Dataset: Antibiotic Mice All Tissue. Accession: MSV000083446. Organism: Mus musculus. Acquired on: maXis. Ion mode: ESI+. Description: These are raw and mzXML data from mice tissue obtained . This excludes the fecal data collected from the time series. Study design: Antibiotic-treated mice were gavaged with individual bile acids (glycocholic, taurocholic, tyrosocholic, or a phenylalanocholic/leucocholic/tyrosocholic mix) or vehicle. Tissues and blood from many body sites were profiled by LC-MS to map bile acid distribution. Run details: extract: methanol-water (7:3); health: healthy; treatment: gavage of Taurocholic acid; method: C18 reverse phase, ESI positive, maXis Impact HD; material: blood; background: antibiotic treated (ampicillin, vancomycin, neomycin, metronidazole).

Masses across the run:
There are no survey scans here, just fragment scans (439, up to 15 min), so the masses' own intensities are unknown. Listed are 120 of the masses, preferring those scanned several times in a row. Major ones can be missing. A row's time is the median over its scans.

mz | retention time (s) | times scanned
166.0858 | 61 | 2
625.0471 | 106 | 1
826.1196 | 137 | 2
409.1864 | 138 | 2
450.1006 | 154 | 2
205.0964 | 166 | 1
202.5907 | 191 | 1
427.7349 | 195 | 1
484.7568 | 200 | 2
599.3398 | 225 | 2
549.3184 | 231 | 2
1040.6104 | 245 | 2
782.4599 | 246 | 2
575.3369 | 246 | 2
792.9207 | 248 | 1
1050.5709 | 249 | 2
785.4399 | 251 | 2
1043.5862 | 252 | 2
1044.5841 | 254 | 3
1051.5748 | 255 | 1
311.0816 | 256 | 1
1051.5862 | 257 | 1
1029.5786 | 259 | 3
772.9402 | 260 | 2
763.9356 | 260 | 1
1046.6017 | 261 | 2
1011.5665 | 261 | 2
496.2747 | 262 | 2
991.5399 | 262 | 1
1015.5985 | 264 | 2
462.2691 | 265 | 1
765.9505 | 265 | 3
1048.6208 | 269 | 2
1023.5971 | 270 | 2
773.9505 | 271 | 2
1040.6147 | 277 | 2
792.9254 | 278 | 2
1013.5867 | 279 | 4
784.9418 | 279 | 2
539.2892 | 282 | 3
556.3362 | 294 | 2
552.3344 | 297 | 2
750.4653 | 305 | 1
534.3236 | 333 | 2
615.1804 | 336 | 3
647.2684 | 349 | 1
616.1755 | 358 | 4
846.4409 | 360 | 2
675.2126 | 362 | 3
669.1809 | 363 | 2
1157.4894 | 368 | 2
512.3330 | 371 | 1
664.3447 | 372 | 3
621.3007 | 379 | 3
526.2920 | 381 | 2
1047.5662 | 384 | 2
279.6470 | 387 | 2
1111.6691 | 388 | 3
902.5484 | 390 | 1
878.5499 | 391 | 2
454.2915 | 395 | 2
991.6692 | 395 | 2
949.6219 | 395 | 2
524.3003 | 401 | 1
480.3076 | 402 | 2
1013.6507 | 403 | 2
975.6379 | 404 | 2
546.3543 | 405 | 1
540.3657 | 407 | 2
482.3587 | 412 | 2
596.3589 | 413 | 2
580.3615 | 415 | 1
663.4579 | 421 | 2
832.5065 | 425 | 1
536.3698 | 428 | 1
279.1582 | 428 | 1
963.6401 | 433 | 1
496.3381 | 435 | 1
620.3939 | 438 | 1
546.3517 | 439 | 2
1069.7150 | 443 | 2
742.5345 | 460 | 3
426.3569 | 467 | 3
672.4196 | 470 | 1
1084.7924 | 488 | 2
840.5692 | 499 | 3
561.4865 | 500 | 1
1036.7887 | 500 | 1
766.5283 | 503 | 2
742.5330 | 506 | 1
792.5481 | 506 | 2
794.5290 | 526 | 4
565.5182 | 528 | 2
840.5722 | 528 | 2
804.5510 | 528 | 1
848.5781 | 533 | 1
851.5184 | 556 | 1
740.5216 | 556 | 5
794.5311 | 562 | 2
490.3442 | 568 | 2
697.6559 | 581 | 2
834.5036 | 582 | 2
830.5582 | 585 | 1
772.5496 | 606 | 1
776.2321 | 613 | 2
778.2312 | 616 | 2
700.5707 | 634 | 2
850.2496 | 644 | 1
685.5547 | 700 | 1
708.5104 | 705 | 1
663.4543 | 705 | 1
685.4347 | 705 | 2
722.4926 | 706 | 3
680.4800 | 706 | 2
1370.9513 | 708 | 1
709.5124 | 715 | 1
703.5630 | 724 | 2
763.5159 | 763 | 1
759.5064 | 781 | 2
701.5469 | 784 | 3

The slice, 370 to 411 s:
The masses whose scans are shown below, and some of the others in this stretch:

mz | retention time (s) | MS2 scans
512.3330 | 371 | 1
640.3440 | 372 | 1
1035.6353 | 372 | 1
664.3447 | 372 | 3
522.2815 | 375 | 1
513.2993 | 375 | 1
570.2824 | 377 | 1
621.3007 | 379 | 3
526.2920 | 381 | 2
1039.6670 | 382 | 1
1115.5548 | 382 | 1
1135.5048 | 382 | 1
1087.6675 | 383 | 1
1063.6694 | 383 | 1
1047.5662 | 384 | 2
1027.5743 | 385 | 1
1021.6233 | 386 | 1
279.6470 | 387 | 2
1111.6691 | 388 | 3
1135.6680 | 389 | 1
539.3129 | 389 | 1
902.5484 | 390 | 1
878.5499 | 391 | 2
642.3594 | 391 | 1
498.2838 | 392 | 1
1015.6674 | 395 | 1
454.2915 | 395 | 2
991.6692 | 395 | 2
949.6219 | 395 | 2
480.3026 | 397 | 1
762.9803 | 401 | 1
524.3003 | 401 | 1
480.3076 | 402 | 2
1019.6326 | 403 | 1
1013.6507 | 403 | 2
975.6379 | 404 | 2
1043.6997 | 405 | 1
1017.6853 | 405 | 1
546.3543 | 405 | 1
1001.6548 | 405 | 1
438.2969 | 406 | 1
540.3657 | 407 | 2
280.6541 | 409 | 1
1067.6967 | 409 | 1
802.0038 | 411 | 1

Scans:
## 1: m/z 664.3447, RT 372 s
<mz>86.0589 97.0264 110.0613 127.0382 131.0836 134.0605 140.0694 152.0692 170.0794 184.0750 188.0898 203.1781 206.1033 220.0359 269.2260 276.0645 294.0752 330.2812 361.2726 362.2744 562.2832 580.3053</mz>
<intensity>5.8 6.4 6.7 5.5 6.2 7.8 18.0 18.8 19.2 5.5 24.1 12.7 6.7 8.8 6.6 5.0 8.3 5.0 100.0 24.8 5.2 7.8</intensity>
Likely formula C31H54NO12P ([M+H]+, ion C31H55NO12P+).
Structure candidates for C31H54NO12P [M+H]+, most likely first: 0.13 CCCCCC=CCC=CCC=CCC=CCCCC(=O)OC(CO)COP(=O)(O)OCCNCC1(O)OCC(O)C(O)C1O (in silico); 0.06 CCCCCC=CCC=CCC=CCC=CCCCC(=O)OCC(O)COP(=O)(O)OCCNCC1(O)OCC(O)C(O)C1O (in silico); 0.81 none of these
Fragment ions: 86.0589 C4H8NO+; 110.0613 C6H8NO+; 127.0382 C6H7O3+; 134.0605 C8H8NO+; 140.0694 C7H10NO2+; 152.0692 C8H10NO2+; 188.0898 C8H14NO4+; 203.1781 C15H23+; 206.1033 C8H16NO5+; 220.0359 C7H11NO5P+; 269.2260 C20H29+; 330.2812 C22H36NO+; 361.2726 C23H37O3+; 580.3053 C30H47NO8P+

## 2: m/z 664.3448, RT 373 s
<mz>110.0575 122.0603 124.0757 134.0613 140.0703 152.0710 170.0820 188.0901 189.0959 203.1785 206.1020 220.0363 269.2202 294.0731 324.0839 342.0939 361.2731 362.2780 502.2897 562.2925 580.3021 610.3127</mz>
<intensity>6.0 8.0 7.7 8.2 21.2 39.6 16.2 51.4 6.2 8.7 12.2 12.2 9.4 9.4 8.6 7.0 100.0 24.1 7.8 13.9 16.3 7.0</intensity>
Likely formula C31H54NO12P ([M+H]+, ion C31H55NO12P+).
Structure candidates for C31H54NO12P [M+H]+, most likely first: 0.13 CCCCCC=CCC=CCC=CCC=CCCCC(=O)OC(CO)COP(=O)(O)OCCNCC1(O)OCC(O)C(O)C1O (in silico); 0.06 CCCCCC=CCC=CCC=CCC=CCCCC(=O)OCC(O)COP(=O)(O)OCCNCC1(O)OCC(O)C(O)C1O (in silico); 0.81 none of these
Fragment ions: 122.0603 C7H8NO+; 124.0757 C7H10NO+; 134.0613 C8H8NO+; 140.0703 C7H10NO2+; 152.0710 C8H10NO2+; 170.0820 C8H12NO3+; 188.0901 C8H14NO4+; 203.1785 C15H23+; 206.1020 C8H16NO5+; 220.0363 C7H11NO5P+; 361.2731 C23H37O3+; 562.2925 C30H45NO7P+; 580.3021 C30H47NO8P+; 610.3127 C31H49NO9P+ loss of 3 H2O

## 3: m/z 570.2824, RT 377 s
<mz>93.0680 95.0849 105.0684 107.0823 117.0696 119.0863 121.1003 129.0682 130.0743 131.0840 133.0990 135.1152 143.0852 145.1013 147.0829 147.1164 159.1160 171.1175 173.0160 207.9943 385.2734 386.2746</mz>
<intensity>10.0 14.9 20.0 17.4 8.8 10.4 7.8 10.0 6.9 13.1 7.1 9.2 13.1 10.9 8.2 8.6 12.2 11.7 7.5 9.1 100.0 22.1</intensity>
Tentative: LPS 22:6 (C28H44NO9P, [M+H]+).
Fragment ions: 95.0849 C7H11+; 105.0684 C8H9+; 117.0696 C9H9+; 119.0863 C9H11+; 121.1003 C9H13+; 131.0840 C10H11+; 135.1152 C10H15+; 143.0852 C11H11+; 145.1013 C11H13+; 147.1164 C11H15+; 159.1160 C12H15+; 171.1175 C13H15+

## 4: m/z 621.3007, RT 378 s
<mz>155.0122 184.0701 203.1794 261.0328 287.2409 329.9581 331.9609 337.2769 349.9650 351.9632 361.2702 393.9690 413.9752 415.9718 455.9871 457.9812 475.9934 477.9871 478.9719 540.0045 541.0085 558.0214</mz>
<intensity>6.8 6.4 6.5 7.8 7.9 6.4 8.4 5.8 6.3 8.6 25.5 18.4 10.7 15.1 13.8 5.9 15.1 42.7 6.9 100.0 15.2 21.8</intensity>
Composition C29H50O12P+; not identified further. Much of the strong signal is not assigned to this ion.

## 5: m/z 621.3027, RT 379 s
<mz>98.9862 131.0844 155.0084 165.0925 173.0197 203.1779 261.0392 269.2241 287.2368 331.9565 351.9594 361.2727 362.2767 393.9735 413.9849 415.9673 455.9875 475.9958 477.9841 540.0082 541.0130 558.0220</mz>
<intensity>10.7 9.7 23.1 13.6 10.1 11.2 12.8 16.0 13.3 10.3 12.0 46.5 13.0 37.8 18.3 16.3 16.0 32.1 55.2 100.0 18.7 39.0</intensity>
Composition C29H50O12P+; not identified further. Much of the strong signal is not assigned to this ion.

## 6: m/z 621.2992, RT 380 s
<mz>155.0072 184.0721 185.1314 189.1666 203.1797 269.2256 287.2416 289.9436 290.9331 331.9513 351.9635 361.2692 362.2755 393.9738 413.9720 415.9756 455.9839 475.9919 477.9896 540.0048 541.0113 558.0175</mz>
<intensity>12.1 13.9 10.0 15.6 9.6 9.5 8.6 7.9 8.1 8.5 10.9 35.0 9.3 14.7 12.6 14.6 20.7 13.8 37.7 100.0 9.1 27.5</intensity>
Composition C29H50O12P+; not identified further. Much of the strong signal is not assigned to this ion.

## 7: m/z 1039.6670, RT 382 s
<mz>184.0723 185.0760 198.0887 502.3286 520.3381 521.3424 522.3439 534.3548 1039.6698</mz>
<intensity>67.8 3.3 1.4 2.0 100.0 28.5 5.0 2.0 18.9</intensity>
Tentative composition C52H101N2O14P2+. Much of the strong signal is not assigned to this ion.

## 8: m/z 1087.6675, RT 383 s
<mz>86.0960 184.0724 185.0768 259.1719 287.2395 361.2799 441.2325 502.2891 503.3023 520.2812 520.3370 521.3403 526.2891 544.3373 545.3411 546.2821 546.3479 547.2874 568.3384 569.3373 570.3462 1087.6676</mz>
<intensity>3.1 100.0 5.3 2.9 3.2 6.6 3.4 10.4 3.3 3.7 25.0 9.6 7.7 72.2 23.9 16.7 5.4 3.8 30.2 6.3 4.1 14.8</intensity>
Tentative composition C56H101N2O14P2+. This scan alone may not settle the call. Much of the strong signal is not assigned to this ion.

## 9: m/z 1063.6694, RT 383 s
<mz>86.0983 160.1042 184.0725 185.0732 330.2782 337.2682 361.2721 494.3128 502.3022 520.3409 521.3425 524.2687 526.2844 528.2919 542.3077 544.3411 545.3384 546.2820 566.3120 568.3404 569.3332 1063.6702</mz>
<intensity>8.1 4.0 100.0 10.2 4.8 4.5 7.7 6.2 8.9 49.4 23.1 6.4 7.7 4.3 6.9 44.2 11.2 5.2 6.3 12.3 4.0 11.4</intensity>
Tentative composition C52H100N2NaO14P2+. The selected precursor is its M+2 isotope peak.

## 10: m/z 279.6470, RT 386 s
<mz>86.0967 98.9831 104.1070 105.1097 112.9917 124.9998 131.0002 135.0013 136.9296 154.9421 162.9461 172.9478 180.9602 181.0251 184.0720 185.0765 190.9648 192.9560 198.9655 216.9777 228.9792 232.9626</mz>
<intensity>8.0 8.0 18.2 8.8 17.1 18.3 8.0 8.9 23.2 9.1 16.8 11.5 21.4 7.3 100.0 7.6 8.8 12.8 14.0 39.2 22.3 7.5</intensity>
Unassigned.

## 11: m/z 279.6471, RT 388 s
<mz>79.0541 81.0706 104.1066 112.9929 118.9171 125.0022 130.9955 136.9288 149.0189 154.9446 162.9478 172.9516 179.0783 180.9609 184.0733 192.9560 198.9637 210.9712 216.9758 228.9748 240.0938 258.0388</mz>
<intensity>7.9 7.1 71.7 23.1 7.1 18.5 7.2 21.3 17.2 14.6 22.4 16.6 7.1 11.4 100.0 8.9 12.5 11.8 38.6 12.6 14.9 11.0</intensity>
Small ions: 79.0541 C6H7+.

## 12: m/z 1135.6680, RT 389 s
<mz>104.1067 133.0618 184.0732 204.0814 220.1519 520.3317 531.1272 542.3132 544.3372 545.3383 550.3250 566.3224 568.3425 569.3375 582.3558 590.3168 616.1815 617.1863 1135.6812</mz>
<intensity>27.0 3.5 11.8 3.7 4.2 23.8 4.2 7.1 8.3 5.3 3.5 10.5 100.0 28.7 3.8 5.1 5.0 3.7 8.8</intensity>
Composition C60H101N2O14P2+; not identified further. Much of the strong signal is not assigned to this ion.

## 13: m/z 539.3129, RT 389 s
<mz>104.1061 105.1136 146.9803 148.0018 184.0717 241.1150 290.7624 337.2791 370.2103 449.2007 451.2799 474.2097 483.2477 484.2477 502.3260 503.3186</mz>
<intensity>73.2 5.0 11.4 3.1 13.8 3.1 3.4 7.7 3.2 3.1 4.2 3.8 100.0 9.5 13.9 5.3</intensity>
Precursor loses C4H8 to 483.2477. Small ions: 104.1061 C5H14NO+. Commonly read as 104.1061 (choline), though other structures fit.

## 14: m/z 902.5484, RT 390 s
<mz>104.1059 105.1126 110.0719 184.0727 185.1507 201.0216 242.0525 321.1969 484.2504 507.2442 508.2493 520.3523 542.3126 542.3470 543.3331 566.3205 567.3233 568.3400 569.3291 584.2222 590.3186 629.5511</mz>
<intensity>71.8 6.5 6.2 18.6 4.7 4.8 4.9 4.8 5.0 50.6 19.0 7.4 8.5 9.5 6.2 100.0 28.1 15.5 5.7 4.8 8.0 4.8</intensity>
Small ions: 105.1126 C3H13N4+, 104.1059 C5H14NO+. Commonly read as 104.1059 (choline), though other structures fit.

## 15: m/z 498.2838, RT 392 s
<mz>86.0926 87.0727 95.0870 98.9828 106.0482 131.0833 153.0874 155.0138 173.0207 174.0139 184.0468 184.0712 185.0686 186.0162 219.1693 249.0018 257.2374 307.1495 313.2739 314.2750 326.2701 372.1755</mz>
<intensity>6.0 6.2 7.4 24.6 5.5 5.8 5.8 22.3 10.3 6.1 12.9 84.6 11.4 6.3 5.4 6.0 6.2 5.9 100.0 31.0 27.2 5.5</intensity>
Tentatively the lipid LPS 16:0 (C22H44NO9P, [M+H]+).
Fragment ions: 98.9828 H4O4P+; 173.0207 C3H10O6P+; 186.0162 C3H9NO6P+; 313.2739 C19H37O3+ loss of C3H8NO6P; 326.2701 C19H36NO3+ loss of C3H9O6P; 372.1755 C14H31NO8P+ loss of C8H14O

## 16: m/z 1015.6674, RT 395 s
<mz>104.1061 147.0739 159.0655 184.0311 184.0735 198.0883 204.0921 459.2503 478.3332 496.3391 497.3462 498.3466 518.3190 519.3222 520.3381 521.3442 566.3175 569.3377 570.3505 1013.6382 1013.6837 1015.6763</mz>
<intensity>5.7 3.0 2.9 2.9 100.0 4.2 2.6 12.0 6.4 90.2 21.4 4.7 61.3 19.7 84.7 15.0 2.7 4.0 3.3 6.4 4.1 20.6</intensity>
Tentatively the lipid LPC 17:1 (C25H50NO7P, [2M+H]+). This ion alone may not settle the call.
Fragment ions: 104.1061 C5H14NO+; 198.0883 C6H17NO4P+; 1015.6763 precursor

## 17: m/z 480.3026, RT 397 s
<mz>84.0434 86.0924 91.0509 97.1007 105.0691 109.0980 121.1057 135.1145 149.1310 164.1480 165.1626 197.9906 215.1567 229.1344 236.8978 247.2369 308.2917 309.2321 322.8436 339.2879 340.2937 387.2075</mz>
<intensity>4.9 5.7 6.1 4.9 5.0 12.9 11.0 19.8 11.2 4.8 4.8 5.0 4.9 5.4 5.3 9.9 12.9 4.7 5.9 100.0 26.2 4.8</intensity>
Probably LPE 18:1, C23H46NO7P, as [M+H]+. This scan alone may not settle the call.
Fragment ions: 84.0434 C4H6NO+; 97.1007 C7H13+; 105.0691 C8H9+; 149.1310 C11H17+; 165.1626 C12H21+; 308.2917 C20H38NO+ loss of C3H9O6P; 339.2879 C21H39O3+ loss of C2H8NO4P

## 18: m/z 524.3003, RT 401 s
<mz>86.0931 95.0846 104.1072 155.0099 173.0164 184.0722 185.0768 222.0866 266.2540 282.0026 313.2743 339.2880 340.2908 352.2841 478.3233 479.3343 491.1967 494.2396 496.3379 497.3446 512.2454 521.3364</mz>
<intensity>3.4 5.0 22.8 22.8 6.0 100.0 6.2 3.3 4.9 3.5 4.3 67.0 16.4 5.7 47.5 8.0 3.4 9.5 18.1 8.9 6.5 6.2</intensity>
Tentative composition C24H47NO9P+. Likely class: Glycerophospholipids. This scan alone may not settle the call.
Fragment ions: 95.0846 C7H11+; 104.1072 C5H14NO+; 155.0099 C3H8O5P+; 313.2743 C19H37O3+; 339.2880 C21H39O3+ loss of C3H8NO6P; 352.2841 C21H38NO3+ loss of C3H9O6P

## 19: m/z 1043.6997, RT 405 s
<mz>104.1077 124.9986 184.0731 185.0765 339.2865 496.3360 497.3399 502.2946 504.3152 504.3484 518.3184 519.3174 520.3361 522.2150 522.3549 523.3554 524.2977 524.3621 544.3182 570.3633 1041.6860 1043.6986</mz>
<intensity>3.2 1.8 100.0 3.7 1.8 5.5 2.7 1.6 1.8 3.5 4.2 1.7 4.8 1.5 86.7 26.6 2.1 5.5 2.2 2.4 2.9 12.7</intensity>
Composition C52H105N2O14P2+; not identified further. Much of the strong signal is not assigned to this ion.

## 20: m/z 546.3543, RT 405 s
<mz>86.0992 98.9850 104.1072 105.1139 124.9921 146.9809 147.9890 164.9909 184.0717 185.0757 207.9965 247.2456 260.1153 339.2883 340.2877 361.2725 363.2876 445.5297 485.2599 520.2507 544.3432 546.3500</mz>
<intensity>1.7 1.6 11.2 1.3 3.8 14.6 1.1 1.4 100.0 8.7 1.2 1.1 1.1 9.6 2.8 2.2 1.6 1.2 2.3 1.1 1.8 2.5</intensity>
Tentatively the lipid LPC 20:3 (C28H52NO7P, [M+H]+).
Fragment ions: 104.1072 C5H14NO+; 339.2883 C21H39O3+

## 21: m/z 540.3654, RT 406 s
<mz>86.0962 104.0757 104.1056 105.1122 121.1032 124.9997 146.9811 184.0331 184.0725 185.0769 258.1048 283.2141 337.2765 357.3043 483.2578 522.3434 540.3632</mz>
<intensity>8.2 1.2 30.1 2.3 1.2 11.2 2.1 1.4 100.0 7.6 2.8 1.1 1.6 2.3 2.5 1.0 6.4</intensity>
Likely formula C26H54NO8P ([M+H]+, ion C26H55NO8P+). Likely class: Glycerophospholipids.
Fragment ions: 86.0962 C5H12N+; 104.1056 C5H14NO+; 124.9997 C2H6O4P+; 540.3632 precursor

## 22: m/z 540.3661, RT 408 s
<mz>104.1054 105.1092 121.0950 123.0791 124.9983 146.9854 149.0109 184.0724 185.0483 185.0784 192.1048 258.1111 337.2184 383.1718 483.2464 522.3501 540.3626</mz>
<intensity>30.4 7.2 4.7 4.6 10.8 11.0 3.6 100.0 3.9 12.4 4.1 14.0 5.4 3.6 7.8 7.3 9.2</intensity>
Tentatively the lipid LPC 18:0;O (C26H54NO8P, [M+H]+). This scan alone may not settle the call.
Fragment ions: 104.1054 C5H14NO+; 123.0791 C8H11O+; 124.9983 C2H6O4P+; 146.9854 C4H4O4P+; 522.3501 C26H53NO7P+ loss of H2O; 540.3626 precursor

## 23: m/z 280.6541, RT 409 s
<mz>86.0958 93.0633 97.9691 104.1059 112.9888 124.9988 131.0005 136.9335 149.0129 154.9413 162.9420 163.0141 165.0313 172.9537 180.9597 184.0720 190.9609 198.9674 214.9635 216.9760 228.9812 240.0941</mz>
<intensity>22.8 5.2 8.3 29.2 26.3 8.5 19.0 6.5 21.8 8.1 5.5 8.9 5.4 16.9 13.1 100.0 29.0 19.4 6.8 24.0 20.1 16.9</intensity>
No annotation.

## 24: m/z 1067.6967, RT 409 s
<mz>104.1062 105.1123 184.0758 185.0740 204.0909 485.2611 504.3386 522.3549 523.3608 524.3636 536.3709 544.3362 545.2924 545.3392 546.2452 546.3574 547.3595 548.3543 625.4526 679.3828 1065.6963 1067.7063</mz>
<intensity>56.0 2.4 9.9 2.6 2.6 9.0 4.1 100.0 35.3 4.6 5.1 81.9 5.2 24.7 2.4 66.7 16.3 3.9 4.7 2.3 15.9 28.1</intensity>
Tentative composition C54H105N2O14P2+. This ion alone may not settle the call. Much of the strong signal is not assigned to this ion.

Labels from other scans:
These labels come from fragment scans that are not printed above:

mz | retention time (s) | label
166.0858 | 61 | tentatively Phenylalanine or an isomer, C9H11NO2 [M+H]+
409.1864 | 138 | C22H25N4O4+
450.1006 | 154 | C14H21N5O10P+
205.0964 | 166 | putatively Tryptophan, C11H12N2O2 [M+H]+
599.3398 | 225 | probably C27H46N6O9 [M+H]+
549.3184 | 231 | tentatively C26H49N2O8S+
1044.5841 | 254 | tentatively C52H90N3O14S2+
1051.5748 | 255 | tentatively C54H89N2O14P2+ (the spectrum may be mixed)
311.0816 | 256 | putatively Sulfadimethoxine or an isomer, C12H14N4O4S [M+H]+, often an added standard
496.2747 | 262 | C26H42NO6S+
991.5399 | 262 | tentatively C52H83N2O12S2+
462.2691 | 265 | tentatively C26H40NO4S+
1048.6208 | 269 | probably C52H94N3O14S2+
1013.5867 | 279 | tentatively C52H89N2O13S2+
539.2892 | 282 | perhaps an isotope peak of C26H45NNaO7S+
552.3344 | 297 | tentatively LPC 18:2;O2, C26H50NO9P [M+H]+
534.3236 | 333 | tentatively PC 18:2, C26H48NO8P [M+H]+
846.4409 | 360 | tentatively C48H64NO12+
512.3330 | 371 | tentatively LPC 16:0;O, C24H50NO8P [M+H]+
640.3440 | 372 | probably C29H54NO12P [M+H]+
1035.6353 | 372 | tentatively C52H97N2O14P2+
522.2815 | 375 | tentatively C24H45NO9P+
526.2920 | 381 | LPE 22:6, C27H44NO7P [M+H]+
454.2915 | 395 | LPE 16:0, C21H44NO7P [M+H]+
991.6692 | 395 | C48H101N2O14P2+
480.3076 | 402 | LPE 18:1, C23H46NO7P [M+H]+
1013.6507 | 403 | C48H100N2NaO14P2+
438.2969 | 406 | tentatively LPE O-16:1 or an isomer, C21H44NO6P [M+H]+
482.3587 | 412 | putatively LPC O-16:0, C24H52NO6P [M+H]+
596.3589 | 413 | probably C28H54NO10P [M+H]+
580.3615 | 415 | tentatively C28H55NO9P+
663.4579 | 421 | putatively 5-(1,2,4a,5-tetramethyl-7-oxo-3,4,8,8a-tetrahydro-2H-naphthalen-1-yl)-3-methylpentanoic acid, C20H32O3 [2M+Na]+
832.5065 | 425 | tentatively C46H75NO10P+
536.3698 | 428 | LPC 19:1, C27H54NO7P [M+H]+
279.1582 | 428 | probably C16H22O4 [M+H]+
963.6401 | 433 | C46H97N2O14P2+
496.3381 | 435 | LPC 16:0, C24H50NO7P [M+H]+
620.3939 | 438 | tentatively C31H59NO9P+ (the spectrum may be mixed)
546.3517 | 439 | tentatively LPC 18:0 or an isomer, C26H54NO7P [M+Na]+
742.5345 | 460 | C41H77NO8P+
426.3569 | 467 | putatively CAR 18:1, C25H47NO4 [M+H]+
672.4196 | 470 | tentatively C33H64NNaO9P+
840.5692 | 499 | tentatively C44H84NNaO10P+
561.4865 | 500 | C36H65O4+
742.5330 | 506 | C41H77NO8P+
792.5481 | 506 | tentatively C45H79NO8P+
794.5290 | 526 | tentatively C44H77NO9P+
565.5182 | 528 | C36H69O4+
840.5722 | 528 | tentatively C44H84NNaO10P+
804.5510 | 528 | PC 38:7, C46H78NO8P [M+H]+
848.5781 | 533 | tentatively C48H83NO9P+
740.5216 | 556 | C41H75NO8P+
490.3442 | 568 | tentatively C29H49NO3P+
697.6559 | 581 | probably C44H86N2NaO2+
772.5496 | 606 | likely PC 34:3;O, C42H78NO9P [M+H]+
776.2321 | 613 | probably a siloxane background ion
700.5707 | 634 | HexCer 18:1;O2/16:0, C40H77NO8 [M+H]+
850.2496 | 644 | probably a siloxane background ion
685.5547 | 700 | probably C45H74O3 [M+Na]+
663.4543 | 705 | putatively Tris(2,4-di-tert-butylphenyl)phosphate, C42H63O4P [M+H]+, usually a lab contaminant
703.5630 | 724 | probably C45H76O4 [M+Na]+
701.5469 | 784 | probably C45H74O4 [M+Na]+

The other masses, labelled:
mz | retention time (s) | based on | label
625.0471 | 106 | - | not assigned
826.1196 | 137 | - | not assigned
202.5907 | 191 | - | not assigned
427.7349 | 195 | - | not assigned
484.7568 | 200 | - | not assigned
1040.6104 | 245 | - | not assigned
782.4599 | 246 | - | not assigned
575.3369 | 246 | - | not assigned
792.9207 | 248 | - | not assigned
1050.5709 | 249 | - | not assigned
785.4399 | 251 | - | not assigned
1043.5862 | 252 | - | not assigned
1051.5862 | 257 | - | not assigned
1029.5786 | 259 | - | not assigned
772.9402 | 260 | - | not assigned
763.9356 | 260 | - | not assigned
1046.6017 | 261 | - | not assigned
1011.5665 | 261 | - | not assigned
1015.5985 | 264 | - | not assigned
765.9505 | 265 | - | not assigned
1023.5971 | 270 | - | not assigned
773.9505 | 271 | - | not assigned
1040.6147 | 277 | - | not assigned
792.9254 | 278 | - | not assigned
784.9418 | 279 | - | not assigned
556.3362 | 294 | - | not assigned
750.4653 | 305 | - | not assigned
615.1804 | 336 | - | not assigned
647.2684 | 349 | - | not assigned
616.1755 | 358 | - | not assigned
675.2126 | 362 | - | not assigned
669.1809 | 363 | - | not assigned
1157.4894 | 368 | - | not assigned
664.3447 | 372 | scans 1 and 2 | probably C31H54NO12P [M+H]+
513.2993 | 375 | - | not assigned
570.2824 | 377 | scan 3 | tentatively LPS 22:6 or an isomer, C28H44NO9P [M+H]+
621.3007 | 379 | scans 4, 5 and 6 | probably C29H50O12P+ (the spectrum may be mixed)
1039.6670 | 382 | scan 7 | tentatively C52H101N2O14P2+ (the spectrum may be mixed)
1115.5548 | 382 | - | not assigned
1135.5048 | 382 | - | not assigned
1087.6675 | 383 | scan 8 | tentatively C56H101N2O14P2+ (the spectrum may be mixed)
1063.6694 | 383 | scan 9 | perhaps an isotope peak of C52H100N2NaO14P2+
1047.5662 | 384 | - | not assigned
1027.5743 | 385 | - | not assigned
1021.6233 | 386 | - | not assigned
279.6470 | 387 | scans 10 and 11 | not assigned
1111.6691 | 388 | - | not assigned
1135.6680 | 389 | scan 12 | probably C60H101N2O14P2+ (the spectrum may be mixed)
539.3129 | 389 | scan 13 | not assigned
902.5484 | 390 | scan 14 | not assigned
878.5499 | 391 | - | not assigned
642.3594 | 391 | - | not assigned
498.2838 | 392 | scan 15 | tentatively LPS 16:0, C22H44NO9P [M+H]+
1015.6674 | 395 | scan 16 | tentatively LPC 17:1, C25H50NO7P [2M+H]+
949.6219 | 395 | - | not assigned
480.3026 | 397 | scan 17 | likely LPE 18:1, C23H46NO7P [M+H]+
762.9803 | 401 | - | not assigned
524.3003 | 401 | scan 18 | tentatively C24H47NO9P+
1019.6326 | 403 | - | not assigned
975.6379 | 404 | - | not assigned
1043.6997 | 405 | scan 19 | probably C52H105N2O14P2+ (the spectrum may be mixed)
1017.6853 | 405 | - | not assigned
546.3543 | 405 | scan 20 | tentatively LPC 20:3, C28H52NO7P [M+H]+
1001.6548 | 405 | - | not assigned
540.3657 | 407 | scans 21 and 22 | tentatively LPC 18:0;O, C26H54NO8P [M+H]+
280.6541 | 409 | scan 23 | not assigned
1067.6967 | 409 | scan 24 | tentatively C54H105N2O14P2+ (the spectrum may be mixed)
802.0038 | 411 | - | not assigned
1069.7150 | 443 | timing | probably [2M+Na]+ of the molecule that gives 546.3517 (tentatively LPC 18:0 or an isomer)
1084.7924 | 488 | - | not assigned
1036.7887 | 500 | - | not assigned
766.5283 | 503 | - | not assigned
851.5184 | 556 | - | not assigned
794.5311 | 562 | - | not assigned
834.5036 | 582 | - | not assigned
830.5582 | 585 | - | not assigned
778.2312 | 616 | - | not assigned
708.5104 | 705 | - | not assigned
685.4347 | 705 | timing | probably [M+Na]+ of the molecule that gives 663.4543 (putatively Tris(2,4-di-tert-butylphenyl)phosphate), usually a lab contaminant
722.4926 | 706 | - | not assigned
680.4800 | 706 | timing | probably [M+NH4]+ of the molecule that gives 663.4543 (putatively Tris(2,4-di-tert-butylphenyl)phosphate), usually a lab contaminant
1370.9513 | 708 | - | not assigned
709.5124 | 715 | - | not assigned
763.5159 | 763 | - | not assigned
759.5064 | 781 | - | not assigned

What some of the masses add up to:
- At 439 s, 2 masses probably come from one molecule, tentatively LPC 18:0 or an isomer (C26H54NO7P): 546.3517 [M+Na]+ and 1069.7150 [2M+Na]+.
- At 705 s, 3 masses probably come from one molecule, putatively Tris(2,4-di-tert-butylphenyl)phosphate (C42H63O4P), usually a lab contaminant: 663.4543 [M+H]+, 685.4347 [M+Na]+ and 680.4800 [M+NH4]+.